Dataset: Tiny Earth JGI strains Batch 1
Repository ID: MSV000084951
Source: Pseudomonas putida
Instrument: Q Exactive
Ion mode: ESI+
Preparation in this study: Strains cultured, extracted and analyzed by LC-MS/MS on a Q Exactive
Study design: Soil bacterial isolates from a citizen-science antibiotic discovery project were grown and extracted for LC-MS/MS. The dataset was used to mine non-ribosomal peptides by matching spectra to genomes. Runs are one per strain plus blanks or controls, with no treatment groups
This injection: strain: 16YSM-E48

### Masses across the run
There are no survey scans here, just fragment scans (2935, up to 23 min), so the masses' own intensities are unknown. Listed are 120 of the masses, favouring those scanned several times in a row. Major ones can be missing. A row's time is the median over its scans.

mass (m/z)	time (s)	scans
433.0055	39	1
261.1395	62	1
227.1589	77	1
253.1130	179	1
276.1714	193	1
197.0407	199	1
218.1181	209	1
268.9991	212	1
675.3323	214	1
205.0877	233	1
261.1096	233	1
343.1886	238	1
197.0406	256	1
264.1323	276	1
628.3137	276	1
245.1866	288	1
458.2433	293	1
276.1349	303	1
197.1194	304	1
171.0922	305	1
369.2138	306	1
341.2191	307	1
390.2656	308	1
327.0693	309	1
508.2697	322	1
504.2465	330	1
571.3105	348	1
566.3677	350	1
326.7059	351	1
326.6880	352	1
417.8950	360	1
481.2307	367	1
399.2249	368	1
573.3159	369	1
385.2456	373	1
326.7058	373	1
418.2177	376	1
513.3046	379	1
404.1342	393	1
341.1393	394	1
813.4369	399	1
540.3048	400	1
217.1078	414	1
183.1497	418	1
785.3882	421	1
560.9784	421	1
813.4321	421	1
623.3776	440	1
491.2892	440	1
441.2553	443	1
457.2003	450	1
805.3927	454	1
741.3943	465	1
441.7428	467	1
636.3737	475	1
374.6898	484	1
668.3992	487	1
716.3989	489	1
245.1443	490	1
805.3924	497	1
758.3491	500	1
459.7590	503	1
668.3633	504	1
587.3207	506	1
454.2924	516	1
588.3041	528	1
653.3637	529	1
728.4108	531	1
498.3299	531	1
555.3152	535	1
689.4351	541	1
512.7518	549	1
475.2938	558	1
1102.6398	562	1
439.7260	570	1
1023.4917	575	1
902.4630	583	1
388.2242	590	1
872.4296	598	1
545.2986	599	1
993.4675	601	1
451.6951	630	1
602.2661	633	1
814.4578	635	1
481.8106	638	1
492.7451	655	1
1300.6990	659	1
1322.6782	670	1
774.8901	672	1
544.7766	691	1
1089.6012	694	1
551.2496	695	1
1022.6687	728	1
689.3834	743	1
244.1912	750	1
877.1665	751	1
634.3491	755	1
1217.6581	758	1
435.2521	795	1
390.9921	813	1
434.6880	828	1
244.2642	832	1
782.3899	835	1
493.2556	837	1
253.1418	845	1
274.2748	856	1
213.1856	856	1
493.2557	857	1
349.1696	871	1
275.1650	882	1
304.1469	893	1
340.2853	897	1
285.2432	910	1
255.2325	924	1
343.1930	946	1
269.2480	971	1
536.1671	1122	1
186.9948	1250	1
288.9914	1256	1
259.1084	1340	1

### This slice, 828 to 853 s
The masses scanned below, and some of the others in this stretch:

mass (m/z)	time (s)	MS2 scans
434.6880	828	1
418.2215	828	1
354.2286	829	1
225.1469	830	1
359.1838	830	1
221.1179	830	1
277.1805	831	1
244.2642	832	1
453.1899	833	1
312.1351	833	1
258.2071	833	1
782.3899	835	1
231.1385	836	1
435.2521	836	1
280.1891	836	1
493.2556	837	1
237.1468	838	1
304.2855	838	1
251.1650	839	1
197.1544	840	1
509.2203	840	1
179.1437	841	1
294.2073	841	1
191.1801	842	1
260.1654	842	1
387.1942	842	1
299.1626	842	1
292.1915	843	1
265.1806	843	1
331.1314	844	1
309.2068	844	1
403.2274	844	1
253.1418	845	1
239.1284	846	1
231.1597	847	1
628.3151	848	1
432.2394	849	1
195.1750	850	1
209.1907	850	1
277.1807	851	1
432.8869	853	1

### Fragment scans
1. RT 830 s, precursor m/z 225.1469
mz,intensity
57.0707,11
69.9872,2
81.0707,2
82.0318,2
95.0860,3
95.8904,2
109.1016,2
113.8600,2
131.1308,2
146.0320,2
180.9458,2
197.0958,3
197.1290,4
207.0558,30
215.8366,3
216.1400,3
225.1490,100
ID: No annotation.

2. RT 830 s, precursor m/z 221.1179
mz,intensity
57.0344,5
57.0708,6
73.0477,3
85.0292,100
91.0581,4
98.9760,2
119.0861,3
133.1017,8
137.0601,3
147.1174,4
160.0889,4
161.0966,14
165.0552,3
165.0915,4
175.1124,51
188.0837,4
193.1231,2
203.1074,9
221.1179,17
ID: Ion formula C13H17O3+; adduct and structure open. Estimated probability 1.00.

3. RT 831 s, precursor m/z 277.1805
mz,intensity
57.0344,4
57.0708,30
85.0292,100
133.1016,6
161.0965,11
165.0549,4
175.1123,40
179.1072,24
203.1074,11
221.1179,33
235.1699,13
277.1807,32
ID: Ion formula C17H25O3+; adduct and structure open. Estimated probability 0.99.

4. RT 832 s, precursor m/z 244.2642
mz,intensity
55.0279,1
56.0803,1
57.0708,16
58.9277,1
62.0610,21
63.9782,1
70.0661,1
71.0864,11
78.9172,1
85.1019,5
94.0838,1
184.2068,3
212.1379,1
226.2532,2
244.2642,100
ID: Likely formula C15H33NO ([M+H]+, ion C15H34NO+). Estimated probability 0.98.
Candidates for C15H33NO [M+H]+, with the chance of each:
- 15% 2-(tridecan-2-ylamino)ethanol, CCCCCCCCCCCC(C)NCCO
- 85% something else

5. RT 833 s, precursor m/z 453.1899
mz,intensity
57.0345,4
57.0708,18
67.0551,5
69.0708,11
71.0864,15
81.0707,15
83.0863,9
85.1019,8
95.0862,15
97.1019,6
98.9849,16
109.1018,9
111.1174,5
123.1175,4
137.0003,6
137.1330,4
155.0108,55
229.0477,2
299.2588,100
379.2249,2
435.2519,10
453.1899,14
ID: Small ions: 109.1018 C8H13+, 95.0862 C7H11+, 85.1019 C6H13+, 83.0863 C6H11+, 81.0707 C6H9+.

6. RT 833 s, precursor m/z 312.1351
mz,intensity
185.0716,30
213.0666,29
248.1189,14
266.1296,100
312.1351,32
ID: Likely formula C17H17N3O3 ([M+H]+, ion C17H18N3O3+). Estimated probability 1.00.
Candidates for C17H17N3O3 [M+H]+, with the chance of each:
- 31% CC(C)C(NC(=O)c1cc2c(cn1)[nH]c1ccccc12)C(=O)O
- 9% CC(C)C(NC(=O)c1nccc2c1[nH]c1ccccc12)C(=O)O (in silico)
- 60% something else

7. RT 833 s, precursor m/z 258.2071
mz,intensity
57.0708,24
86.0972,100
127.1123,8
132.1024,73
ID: Neutral formula C14H27NO3 ([M+H]+); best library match Leu-C8:0, SMILES CCCCCCCC(=O)NC(CC(C)C)C(=O)O. Stereochemistry is not determined.

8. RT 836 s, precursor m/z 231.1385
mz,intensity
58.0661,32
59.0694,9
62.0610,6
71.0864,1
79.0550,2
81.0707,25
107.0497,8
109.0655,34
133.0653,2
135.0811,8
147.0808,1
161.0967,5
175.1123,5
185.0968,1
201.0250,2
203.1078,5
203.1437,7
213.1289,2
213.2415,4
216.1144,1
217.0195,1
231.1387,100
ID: Ion formula C15H19O2+; adduct and structure open. Estimated probability 0.99.

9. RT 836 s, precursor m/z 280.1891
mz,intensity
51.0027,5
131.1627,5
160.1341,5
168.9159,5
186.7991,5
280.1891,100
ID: Comes out with scan 7, and together they fit one molecule, C14H27NO3, as [M+H]+ there and [M+Na]+ here. The ion is then C14H27NNaO3+.

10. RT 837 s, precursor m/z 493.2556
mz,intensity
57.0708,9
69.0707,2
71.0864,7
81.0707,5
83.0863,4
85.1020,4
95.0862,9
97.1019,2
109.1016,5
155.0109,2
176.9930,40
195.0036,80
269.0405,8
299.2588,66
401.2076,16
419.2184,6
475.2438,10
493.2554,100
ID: Lipid LPG 15:0 (C21H43O9P, [M+Na]+); chains and positions are not fixed. Estimated probability 0.93.

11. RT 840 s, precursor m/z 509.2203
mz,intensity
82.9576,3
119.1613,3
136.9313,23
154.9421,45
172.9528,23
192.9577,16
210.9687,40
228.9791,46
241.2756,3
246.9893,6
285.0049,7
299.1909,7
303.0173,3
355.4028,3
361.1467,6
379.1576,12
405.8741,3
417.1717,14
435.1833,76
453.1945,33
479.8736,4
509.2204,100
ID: Ion formula probably C30H29N4O4+. A better scan would help confirm this.

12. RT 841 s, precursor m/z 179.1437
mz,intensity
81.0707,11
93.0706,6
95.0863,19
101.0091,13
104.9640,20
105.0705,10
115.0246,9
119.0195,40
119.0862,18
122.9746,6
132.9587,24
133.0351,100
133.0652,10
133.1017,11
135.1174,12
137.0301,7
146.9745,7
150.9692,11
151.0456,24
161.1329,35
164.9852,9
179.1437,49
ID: Ion formula C12H19O+; adduct and structure open. A better scan would help confirm this. Some main peaks are unassigned, so the spectrum may be mixed.

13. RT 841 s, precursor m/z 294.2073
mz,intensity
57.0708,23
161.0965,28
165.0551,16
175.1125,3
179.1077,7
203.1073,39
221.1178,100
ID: Ion formula C17H28NO3+; adduct and structure open. Estimated probability 1.00.

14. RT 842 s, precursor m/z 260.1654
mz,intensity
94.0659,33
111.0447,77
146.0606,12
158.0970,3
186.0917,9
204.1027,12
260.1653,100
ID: Likely formula C16H21NO2 ([M+H]+, ion C16H22NO2+). Estimated probability 0.88. Class: Benzene and substituted derivatives.

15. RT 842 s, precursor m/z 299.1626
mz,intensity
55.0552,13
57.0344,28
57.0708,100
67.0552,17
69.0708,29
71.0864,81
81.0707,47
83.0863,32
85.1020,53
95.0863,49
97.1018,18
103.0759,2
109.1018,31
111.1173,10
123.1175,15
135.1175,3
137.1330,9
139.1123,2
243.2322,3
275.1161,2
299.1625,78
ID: Ion formula C17H24NaO3+; adduct and structure open. Another ion of the same compound would help confirm this. Estimated probability 0.92.

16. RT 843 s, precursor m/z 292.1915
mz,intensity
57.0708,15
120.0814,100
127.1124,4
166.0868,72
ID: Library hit: Phe-C8:0; C17H25NO3; [M+H]+; C(=O)(CCCCCCC)NC(Cc1ccccc1)C(=O)O.

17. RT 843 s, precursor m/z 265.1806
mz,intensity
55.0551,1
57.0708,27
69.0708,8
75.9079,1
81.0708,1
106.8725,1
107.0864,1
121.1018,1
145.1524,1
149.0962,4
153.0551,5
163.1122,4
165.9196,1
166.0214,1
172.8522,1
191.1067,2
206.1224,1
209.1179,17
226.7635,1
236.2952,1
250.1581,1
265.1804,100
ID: Likely formula C16H24O3 ([M+H]+, ion C16H25O3+). Estimated probability 0.90.

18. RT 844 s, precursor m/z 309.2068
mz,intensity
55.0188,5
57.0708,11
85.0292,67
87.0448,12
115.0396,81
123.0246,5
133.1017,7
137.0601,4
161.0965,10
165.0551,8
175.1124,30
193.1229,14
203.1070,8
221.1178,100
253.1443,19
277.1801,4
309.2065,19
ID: Likely formula C18H28O4 ([M+H]+, ion C18H29O4+). Estimated probability 0.84.

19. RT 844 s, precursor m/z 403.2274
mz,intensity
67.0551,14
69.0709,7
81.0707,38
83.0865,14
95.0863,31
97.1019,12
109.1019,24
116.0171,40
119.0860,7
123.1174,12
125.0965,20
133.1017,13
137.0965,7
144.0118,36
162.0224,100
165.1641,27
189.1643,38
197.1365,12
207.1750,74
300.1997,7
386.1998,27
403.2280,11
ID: Ion formula C19H35N2O5S+; adduct and structure open. Estimated probability 0.97.

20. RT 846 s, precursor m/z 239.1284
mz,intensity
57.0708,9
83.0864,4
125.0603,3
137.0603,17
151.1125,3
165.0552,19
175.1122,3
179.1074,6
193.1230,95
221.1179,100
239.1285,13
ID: Likely formula C13H18O4 ([M+H]+, ion C13H19O4+). Estimated probability 0.98.

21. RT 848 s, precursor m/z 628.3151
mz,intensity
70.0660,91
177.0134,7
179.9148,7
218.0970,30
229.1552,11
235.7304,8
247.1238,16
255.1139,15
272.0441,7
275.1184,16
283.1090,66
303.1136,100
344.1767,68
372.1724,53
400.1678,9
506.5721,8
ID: Ion formula probably C35H42N5O6+. Estimated probability 0.69.

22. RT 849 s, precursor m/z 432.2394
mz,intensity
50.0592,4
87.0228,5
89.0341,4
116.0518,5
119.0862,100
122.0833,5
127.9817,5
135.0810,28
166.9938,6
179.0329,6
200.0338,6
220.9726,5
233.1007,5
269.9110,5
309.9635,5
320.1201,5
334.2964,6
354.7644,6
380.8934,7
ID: Ion formula probably C24H34NO6+. Estimated probability 0.80.

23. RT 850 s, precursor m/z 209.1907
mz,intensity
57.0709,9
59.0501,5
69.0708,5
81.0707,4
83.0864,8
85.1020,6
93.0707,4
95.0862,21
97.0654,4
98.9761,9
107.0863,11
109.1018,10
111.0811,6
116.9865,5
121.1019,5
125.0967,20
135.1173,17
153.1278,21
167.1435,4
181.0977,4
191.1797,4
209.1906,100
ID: Ion formula C14H25O+; adduct and structure open. Estimated probability 1.00.

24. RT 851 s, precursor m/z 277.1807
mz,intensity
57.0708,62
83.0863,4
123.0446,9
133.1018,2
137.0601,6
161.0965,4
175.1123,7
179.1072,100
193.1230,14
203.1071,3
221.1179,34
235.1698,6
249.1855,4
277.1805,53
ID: Ion formula C17H25O3+; adduct and structure open. Estimated probability 1.00.

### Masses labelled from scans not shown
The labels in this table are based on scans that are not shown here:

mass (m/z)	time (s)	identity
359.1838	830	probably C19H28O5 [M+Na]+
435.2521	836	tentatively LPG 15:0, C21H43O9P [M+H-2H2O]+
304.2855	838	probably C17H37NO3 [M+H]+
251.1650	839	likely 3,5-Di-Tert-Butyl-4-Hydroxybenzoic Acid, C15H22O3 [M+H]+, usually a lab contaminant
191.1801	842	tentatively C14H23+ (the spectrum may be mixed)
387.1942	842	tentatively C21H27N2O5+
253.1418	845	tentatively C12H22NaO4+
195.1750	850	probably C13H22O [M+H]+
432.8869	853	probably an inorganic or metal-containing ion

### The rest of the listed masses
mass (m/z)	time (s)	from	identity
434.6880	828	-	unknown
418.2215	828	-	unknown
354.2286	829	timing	probably [M+NH4]+ of the molecule that gives 359.1838 (C19H28O5)
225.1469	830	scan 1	unknown
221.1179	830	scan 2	C13H17O3+
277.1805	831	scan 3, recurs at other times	C17H25O3+ (perhaps background, or a peak's tail)
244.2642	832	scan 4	probably C15H33NO [M+H]+
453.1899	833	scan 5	unknown
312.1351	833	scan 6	probably C17H17N3O3 [M+H]+
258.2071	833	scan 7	putatively Leu-C8:0 or an isomer, C14H27NO3 [M+H]+
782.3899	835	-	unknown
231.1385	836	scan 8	C15H19O2+
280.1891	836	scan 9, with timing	probably [M+Na]+ of the molecule that gives 258.2071 (putatively Leu-C8:0 or an isomer)
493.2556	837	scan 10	LPG 15:0, C21H43O9P [M+Na]+
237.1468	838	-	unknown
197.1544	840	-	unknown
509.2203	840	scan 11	tentatively C30H29N4O4+
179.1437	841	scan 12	probably C12H19O+ (the spectrum may be mixed)
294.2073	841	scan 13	C17H28NO3+
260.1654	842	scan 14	probably C16H21NO2 [M+H]+
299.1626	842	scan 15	probably C17H24NaO3+
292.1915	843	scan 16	putatively Phe-C8:0, C17H25NO3 [M+H]+
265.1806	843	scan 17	probably C16H24O3 [M+H]+
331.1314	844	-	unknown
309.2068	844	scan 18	probably C18H28O4 [M+H]+
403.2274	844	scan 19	C19H35N2O5S+
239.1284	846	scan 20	probably C13H18O4 [M+H]+
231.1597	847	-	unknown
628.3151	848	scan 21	tentatively C35H42N5O6+
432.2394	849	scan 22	tentatively C24H34NO6+
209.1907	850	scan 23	C14H25O+
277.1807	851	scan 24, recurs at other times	C17H25O3+ (perhaps background, or a peak's tail)

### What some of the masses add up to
- At 830 s, 2 masses probably come from one molecule, C19H28O5: 359.1838 [M+Na]+ and 354.2286 [M+NH4]+.
- At 833 s, 2 masses probably come from one molecule, putatively Leu-C8:0 or an isomer (C14H27NO3): 258.2071 [M+H]+ and 280.1891 [M+Na]+.